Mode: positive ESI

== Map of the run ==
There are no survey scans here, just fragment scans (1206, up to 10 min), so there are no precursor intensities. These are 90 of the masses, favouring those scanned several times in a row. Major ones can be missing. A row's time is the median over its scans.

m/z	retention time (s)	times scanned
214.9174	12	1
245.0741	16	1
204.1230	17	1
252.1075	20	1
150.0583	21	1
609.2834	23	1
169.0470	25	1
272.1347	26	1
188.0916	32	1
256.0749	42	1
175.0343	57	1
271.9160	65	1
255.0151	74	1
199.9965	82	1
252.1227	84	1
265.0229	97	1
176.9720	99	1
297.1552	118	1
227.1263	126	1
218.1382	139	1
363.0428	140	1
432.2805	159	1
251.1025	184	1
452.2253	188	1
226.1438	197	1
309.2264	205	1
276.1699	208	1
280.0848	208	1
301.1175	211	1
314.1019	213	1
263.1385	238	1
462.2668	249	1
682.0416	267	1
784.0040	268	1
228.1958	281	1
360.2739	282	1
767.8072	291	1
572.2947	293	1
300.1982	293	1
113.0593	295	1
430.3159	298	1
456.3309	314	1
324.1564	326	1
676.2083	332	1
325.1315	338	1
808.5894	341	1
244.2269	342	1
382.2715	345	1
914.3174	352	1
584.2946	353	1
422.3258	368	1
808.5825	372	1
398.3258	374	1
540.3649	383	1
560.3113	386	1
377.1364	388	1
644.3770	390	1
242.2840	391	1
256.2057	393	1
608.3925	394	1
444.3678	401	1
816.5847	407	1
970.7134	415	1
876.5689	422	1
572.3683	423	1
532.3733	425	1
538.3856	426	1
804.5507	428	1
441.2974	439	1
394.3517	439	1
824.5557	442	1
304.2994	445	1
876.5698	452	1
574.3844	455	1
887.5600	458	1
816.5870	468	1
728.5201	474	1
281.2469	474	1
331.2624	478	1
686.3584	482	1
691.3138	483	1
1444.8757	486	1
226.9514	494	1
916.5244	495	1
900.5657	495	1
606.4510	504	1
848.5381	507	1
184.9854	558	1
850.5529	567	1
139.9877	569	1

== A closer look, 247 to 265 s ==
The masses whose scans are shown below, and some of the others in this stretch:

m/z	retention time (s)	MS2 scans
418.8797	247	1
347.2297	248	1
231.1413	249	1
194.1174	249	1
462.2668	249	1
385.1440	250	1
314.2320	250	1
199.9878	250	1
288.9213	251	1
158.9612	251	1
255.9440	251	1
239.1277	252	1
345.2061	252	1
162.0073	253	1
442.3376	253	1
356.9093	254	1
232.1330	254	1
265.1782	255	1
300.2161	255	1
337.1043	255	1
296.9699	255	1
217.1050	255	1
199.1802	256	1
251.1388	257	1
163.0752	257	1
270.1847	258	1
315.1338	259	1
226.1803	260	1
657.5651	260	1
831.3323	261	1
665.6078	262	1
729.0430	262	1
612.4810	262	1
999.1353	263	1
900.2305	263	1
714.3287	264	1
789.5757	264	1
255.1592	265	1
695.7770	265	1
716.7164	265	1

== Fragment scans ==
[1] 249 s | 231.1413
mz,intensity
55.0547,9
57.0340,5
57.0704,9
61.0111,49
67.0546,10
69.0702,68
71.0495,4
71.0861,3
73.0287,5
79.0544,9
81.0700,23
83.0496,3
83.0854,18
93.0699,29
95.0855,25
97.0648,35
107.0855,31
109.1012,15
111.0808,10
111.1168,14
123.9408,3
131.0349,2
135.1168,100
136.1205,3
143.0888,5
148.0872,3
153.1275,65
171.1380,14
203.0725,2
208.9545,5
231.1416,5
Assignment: Ion formula C12H23O2S+; adduct and structure open. Confidence 0.99.
Annotated peaks: m/z 231.1416 precursor; m/z 171.1380 C10H19O2+ (C2H4S lost); m/z 153.1275 C10H17O+ (C2H6OS lost); m/z 143.0888 C8H15S+ (C4H8O2 lost); m/z 135.1168 C10H15+; m/z 111.1168 C8H15+; m/z 111.0808 C7H11O+; m/z 109.1012 C8H13+; m/z 107.0855 C8H11+; m/z 97.0648 C6H9O+; m/z 95.0855 C7H11+; m/z 93.0699 C7H9+; m/z 83.0854 C6H11+; m/z 81.0700 C6H9+; m/z 79.0544 C6H7+; m/z 73.0287 C3H5O2+; m/z 71.0495 C4H7O+; m/z 69.0702 C5H9+; m/z 67.0546 C5H7+; m/z 61.0111 C2H5S+; m/z 57.0704 C4H9+; m/z 57.0340 C3H5O+; m/z 55.0547 C4H7+

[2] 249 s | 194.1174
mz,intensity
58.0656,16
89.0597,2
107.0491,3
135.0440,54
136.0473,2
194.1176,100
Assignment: Tentatively (4-carboxyphenyl)methyl-trimethylazanium, C[N+](C)(C)Cc1ccc(C(=O)O)cc1 (C11H16NO2, [M]+). Confidence 0.58.
Annotated peaks: m/z 194.1176 precursor; m/z 135.0440 C8H7O2+ (C3H9N lost); m/z 107.0491 C7H7O+ (C4H9NO lost); m/z 58.0656 C3H8N+
Chance of each structure for C11H16NO2 [M]+: (4-carboxyphenyl)methyl-trimethylazanium, C[N+](C)(C)Cc1ccc(C(=O)O)cc1 (58%); (3-carboxyphenyl)methyl-trimethylazanium, C[N+](C)(C)Cc1cccc(C(=O)O)c1 (6%); something else (36%)

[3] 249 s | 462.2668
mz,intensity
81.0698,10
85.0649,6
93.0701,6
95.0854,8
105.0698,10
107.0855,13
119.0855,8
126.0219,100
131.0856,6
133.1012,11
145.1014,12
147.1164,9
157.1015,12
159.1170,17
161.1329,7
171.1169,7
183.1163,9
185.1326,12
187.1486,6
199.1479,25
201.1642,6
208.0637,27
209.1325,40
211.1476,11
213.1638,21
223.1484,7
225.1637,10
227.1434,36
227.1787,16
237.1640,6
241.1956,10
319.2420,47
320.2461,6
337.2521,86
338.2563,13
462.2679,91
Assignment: Ion formula probably C26H40NO4S+. Confidence 0.64.
Annotated peaks: m/z 462.2679 precursor; m/z 337.2521 C24H33O+; m/z 319.2420 C24H31+; m/z 241.1956 C18H25+; m/z 237.1640 C18H21+; m/z 227.1787 C17H23+; m/z 227.1434 C16H19O+; m/z 225.1637 C17H21+; m/z 223.1484 C17H19+; m/z 213.1638 C16H21+; m/z 211.1476 C16H19+; m/z 209.1325 C16H17+; m/z 208.0637 C7H14NO4S+; m/z 201.1642 C15H21+; m/z 199.1479 C15H19+; m/z 187.1486 C14H19+; m/z 185.1326 C14H17+; m/z 183.1163 C14H15+; m/z 171.1169 C13H15+; m/z 161.1329 C12H17+; m/z 159.1170 C12H15+; m/z 157.1015 C12H13+; m/z 147.1164 C11H15+; m/z 145.1014 C11H13+; m/z 133.1012 C10H13+; m/z 131.0856 C10H11+; m/z 126.0219 C2H8NO3S+; m/z 119.0855 C9H11+; m/z 107.0855 C8H11+; m/z 105.0698 C8H9+; m/z 95.0854 C7H11+; m/z 93.0701 C7H9+; m/z 85.0649 C5H9O+; m/z 81.0698 C6H9+

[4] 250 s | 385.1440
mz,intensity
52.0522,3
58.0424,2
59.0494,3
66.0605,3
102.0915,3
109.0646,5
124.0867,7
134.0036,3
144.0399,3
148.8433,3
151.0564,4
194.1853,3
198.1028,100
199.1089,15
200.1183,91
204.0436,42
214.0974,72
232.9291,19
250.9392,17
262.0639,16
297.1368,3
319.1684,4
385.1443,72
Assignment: Likely formula C18H20N6O2S ([M+H]+, ion C18H21N6O2S+). Confidence 0.98. Class: Benzene and substituted derivatives.
Annotated peaks: m/z 385.1443 precursor; m/z 262.0639 C12H12N3O2S+; m/z 214.0974 C12H12N3O+; m/z 200.1183 C12H14N3+; m/z 124.0867 C6H10N3+; m/z 109.0646 C7H9O+
Chance of each structure for C18H20N6O2S [M+H]+: Cc1cc(C)nc(Nc2ccc(S(=O)(=O)Nc3nc(C)cc(C)n3)cc2)n1 (in silico) (23%); something else (77%)

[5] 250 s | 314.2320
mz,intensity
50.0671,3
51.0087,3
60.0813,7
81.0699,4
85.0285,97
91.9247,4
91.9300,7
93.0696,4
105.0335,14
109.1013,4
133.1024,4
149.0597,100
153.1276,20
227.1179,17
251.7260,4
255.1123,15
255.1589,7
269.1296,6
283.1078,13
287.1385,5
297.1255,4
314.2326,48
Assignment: [M+H]+ of CAR 10:1, C17H31NO4 (rule-based lipid annotation).
Annotated peaks: m/z 314.2326 precursor; m/z 255.1589 C14H23O4+ (C3H9N lost); m/z 153.1276 C10H17O+; m/z 149.0597 C9H9O2+; m/z 105.0335 C7H5O+; m/z 85.0285 C4H5O2+; m/z 81.0699 C6H9+; m/z 60.0813 C3H10N+

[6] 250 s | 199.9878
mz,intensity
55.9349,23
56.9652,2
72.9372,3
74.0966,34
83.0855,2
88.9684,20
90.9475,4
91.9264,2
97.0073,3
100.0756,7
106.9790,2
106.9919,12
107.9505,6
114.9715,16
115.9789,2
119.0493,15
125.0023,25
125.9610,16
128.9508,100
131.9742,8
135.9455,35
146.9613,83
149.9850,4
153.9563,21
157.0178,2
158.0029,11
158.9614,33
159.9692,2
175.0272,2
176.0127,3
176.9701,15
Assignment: Likely inorganic or metal-containing ion. Confidence 0.80.

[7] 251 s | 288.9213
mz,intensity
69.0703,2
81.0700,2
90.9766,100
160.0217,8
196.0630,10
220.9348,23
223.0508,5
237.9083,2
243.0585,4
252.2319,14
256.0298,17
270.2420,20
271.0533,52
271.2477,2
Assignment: Likely inorganic or metal-containing ion. A better scan would help confirm this. Confidence 0.78.

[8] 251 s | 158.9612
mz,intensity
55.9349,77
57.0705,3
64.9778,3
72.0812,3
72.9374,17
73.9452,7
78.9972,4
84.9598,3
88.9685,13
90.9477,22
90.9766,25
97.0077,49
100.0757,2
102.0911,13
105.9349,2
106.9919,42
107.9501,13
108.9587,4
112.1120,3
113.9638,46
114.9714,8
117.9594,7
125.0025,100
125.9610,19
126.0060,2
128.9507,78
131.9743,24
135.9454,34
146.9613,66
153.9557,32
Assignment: Likely inorganic or metal-containing ion. Confidence 0.80.

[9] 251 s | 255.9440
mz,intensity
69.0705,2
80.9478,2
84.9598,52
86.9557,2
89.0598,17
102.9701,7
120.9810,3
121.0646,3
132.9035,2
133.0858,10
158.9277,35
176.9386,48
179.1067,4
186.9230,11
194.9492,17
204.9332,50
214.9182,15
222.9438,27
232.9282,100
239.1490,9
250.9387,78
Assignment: Likely inorganic or metal-containing ion. Confidence 0.80.

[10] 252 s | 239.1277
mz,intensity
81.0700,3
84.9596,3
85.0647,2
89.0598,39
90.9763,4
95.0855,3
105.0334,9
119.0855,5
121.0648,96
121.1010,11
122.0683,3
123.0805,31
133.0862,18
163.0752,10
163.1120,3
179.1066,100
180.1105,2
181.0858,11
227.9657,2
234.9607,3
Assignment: Likely formula C13H18O4 ([M+H]+, ion C13H19O4+). Confidence 0.96.
Annotated peaks: m/z 181.0858 C10H13O3+ (C3H6O lost); m/z 179.1066 C11H15O2+ (C2H4O2 lost); m/z 163.0752 C10H11O2+ (C3H8O2 lost); m/z 133.0862 C6H13O3+; m/z 123.0805 C8H11O+; m/z 121.1010 C9H13+; m/z 121.0648 C8H9O+; m/z 119.0855 C9H11+; m/z 105.0334 C7H5O+; m/z 89.0598 C4H9O2+

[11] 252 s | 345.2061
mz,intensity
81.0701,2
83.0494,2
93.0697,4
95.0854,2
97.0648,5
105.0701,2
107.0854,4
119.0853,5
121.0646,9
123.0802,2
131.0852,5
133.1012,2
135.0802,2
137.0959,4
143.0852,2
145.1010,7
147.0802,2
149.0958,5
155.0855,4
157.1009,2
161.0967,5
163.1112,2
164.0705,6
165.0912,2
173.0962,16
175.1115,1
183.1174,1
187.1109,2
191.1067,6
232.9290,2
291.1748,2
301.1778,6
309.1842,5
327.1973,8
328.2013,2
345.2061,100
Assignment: Likely formula C21H28O4 ([M+H]+, ion C21H29O4+). Confidence 0.82. Class: Steroids and steroid derivatives.
Annotated peaks: m/z 345.2061 precursor; m/z 309.1842 C21H25O2+ (2 H2O lost); m/z 291.1748 C21H23O+ (3 H2O lost); m/z 191.1067 C12H15O2+; m/z 187.1109 C13H15O+; m/z 183.1174 C14H15+; m/z 175.1115 C12H15O+; m/z 173.0962 C12H13O+; m/z 165.0912 C10H13O2+; m/z 163.1112 C11H15O+; m/z 161.0967 C11H13O+; m/z 157.1009 C12H13+; m/z 155.0855 C12H11+; m/z 149.0958 C10H13O+; m/z 147.0802 C10H11O+; m/z 145.1010 C11H13+; m/z 143.0852 C11H11+; m/z 137.0959 C9H13O+; m/z 135.0802 C9H11O+; m/z 133.1012 C10H13+; m/z 131.0852 C10H11+; m/z 123.0802 C8H11O+; m/z 121.0646 C8H9O+; m/z 119.0853 C9H11+; m/z 107.0854 C8H11+; m/z 105.0701 C8H9+; m/z 97.0648 C6H9O+; m/z 95.0854 C7H11+; m/z 93.0697 C7H9+; m/z 83.0494 C5H7O+; m/z 81.0701 C6H9+
Chance of each structure for C21H28O4 [M+H]+: 21-hydroxypregn-4-ene-3,11,20-trione, CC12CCC(=O)C=C1CCC1C2C(=O)CC2(C)C(C(=O)CO)CCC12 (44%); CC12CC3OC34C(CCC3=CC(=O)CCC34C)C1CCC2C(=O)CO (13%); CC(=O)C1CC(O)C2C3CCC4=CC(=O)CCC4(C)C3C(=O)CC12C (5%); CC12CCC(=O)C=C1CC(O)C1C2=CCC2(C)C(C(=O)CO)CCC12 (4%); CC12C(=CC(=O)CC1O)CCC1C2=CCC2(C)C(C(=O)CO)CCC12 (4%); something else (30%)

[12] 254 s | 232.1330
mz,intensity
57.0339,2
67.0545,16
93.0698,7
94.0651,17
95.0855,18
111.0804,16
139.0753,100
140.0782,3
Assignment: Likely formula C14H17NO2 ([M+H]+, ion C14H18NO2+). Confidence 0.93. Class: Benzene and substituted derivatives.
Annotated peaks: m/z 139.0753 C8H11O2+ (C6H7N lost); m/z 111.0804 C7H11O+; m/z 95.0855 C7H11+; m/z 94.0651 C6H8N+; m/z 93.0698 C7H9+; m/z 67.0545 C5H7+
Chance of each structure for C14H17NO2 [M+H]+: 6-ethyl-N-phenyl-3,4-dihydro-2H-pyran-5-carboxamide, CCC1=C(C(=O)Nc2ccccc2)CCCO1 (13%); O=C(CC1CCCCC1=O)Nc1ccccc1 (in silico) (10%); something else (77%)

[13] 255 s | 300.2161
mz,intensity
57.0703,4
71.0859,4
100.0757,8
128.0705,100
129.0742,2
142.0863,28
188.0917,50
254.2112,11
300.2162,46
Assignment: Likely formula C16H29NO4 ([M+H]+, ion C16H30NO4+). Confidence 0.99.
Annotated peaks: m/z 300.2162 precursor; m/z 254.2112 C15H28NO2+ (CH2O2 lost); m/z 188.0917 C8H14NO4+; m/z 142.0863 C7H12NO2+; m/z 128.0705 C6H10NO2+; m/z 100.0757 C5H10NO+; m/z 57.0703 C4H9+
Chance of each structure for C16H29NO4 [M+H]+: 4-(2-ethylhexoxy)-4-oxo-2-pyrrolidin-1-ylbutanoic acid, CCCCC(CC)COC(=O)CC(C(=O)O)N1CCCC1 (22%); CCCCC(CC)COC(=O)CCN1CCCC1C(=O)O (in silico) (8%); something else (70%)

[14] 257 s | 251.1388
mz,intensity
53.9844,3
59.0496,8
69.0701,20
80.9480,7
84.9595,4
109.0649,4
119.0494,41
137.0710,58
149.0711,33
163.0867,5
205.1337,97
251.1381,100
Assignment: Likely formula C13H18N2O3 ([M+H]+, ion C13H19N2O3+). Confidence 0.92.
Annotated peaks: m/z 251.1381 precursor; m/z 205.1337 C12H17N2O+ (CH2O2 lost); m/z 163.0867 C9H11N2O+ (C4H8O2 lost); m/z 149.0711 C8H9N2O+; m/z 137.0710 C7H9N2O+; m/z 119.0494 C8H7O+; m/z 109.0649 C7H9O+; m/z 69.0701 C5H9+; m/z 59.0496 C3H7O+

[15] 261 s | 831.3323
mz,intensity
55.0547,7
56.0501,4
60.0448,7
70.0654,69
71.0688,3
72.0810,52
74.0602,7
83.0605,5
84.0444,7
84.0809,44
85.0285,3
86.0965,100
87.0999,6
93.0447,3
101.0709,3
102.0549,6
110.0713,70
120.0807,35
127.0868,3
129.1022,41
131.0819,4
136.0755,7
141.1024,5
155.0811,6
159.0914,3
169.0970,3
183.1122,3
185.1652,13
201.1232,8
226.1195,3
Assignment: Small ions: 155.0811 C7H11N2O2+, 141.1024 C7H13N2O+, 136.0755 C8H10NO+, 129.1022 C6H13N2O+, 120.0807 C8H10N+, 110.0713 C5H8N3+, 102.0549 C4H8NO2+, 86.0965 C5H12N+, 84.0809 C5H10N+, 84.0444 C4H6NO+, 83.0605 C4H7N2+, 74.0602 C3H8NO+, 72.0810 C4H10N+, 70.0654 C4H8N+, 60.0448 C2H6NO+, 55.0547 C4H7+. Commonly read as 120.0807 (phenylalanine immonium), 110.0713 (histidine immonium), 86.0965 (leucine or isoleucine immonium), though other structures fit.

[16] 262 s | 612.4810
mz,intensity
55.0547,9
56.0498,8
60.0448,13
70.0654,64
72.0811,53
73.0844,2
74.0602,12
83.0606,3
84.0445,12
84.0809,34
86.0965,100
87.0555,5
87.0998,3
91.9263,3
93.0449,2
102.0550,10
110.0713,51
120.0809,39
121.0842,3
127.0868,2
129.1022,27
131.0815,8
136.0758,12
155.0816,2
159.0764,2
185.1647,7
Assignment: Small ions: 136.0758 C8H10NO+, 131.0815 C5H11N2O2+, 129.1022 C6H13N2O+, 120.0809 C8H10N+, 110.0713 C5H8N3+, 102.0550 C4H8NO2+, 87.0555 C3H7N2O+, 86.0965 C5H12N+, 84.0809 C5H10N+, 84.0445 C4H6NO+, 74.0602 C3H8NO+, 72.0811 C4H10N+, 70.0654 C4H8N+, 60.0448 C2H6NO+, 56.0498 C3H6N+, 55.0547 C4H7+. Commonly read as 120.0809 (phenylalanine immonium), 110.0713 (histidine immonium), 86.0965 (leucine or isoleucine immonium), though other structures fit.

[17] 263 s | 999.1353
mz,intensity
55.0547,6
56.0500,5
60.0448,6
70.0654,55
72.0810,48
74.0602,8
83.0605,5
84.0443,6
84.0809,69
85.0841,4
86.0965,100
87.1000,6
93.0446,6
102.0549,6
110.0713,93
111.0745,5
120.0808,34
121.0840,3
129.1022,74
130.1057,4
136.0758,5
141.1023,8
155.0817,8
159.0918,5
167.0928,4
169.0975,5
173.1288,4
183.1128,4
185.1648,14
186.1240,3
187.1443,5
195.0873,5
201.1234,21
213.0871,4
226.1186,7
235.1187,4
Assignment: Small ions: 169.0975 C8H13N2O2+, 159.0918 C10H11N2+, 155.0817 C7H11N2O2+, 141.1023 C7H13N2O+, 136.0758 C8H10NO+, 129.1022 C6H13N2O+, 120.0808 C8H10N+, 110.0713 C5H8N3+, 102.0549 C4H8NO2+, 93.0446 C5H5N2+, 86.0965 C5H12N+, 84.0809 C5H10N+, 84.0443 C4H6NO+, 74.0602 C3H8NO+, 72.0810 C4H10N+, 70.0654 C4H8N+, 60.0448 C2H6NO+, 55.0547 C4H7+. Commonly read as 120.0808 (phenylalanine immonium), 110.0713 (histidine immonium), 86.0965 (leucine or isoleucine immonium), though other structures fit.

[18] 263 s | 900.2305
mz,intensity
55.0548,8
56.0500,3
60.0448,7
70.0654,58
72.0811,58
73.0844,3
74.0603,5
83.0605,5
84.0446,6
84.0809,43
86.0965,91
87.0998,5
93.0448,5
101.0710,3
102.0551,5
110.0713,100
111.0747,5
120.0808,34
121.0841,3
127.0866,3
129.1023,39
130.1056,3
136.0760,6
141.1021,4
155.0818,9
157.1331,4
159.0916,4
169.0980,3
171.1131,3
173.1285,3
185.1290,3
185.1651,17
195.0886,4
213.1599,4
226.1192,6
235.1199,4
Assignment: Small ions: 155.0818 C7H11N2O2+, 136.0760 C8H10NO+, 129.1023 C6H13N2O+, 120.0808 C8H10N+, 110.0713 C5H8N3+, 93.0448 C5H5N2+, 86.0965 C5H12N+, 84.0809 C5H10N+, 84.0446 C4H6NO+, 83.0605 C4H7N2+, 74.0603 C3H8NO+, 72.0811 C4H10N+, 70.0654 C4H8N+, 60.0448 C2H6NO+, 55.0548 C4H7+. Commonly read as 120.0808 (phenylalanine immonium), 110.0713 (histidine immonium), 86.0965 (leucine or isoleucine immonium), though other structures fit.

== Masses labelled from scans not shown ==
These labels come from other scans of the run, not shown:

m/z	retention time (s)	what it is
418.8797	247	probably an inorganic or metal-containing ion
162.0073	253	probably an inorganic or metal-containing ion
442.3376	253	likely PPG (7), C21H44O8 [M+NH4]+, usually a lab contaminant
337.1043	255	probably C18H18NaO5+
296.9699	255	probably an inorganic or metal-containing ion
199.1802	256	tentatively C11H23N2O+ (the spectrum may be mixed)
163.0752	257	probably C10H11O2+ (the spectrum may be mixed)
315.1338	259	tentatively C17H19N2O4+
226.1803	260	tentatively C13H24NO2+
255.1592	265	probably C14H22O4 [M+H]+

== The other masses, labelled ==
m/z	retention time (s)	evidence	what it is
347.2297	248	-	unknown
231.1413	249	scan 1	C12H23O2S+
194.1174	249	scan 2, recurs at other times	tentatively (4-carboxyphenyl)methyl-trimethylazanium, C11H16NO2 [M]+, usually a lab contaminant (perhaps background, or a peak's tail)
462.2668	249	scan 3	tentatively C26H40NO4S+
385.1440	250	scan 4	probably C18H20N6O2S [M+H]+
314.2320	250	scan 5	CAR 10:1, C17H31NO4 [M+H]+
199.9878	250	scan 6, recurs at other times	probably an inorganic or metal-containing ion (perhaps background, or a peak's tail)
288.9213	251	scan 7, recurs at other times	probably an inorganic or metal-containing ion (perhaps background, or a peak's tail)
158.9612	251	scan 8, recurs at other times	probably an inorganic or metal-containing ion (perhaps background, or a peak's tail)
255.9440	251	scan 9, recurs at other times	probably an inorganic or metal-containing ion (perhaps background, or a peak's tail)
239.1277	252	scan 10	probably C13H18O4 [M+H]+
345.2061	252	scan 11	probably C21H28O4 [M+H]+
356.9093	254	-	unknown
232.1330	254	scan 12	probably C14H17NO2 [M+H]+
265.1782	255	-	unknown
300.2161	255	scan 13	probably C16H29NO4 [M+H]+
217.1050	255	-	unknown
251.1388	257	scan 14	probably C13H18N2O3 [M+H]+
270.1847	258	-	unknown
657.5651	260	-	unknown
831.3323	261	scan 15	unknown
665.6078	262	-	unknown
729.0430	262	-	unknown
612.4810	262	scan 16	unknown
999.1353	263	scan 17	unknown
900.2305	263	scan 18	unknown
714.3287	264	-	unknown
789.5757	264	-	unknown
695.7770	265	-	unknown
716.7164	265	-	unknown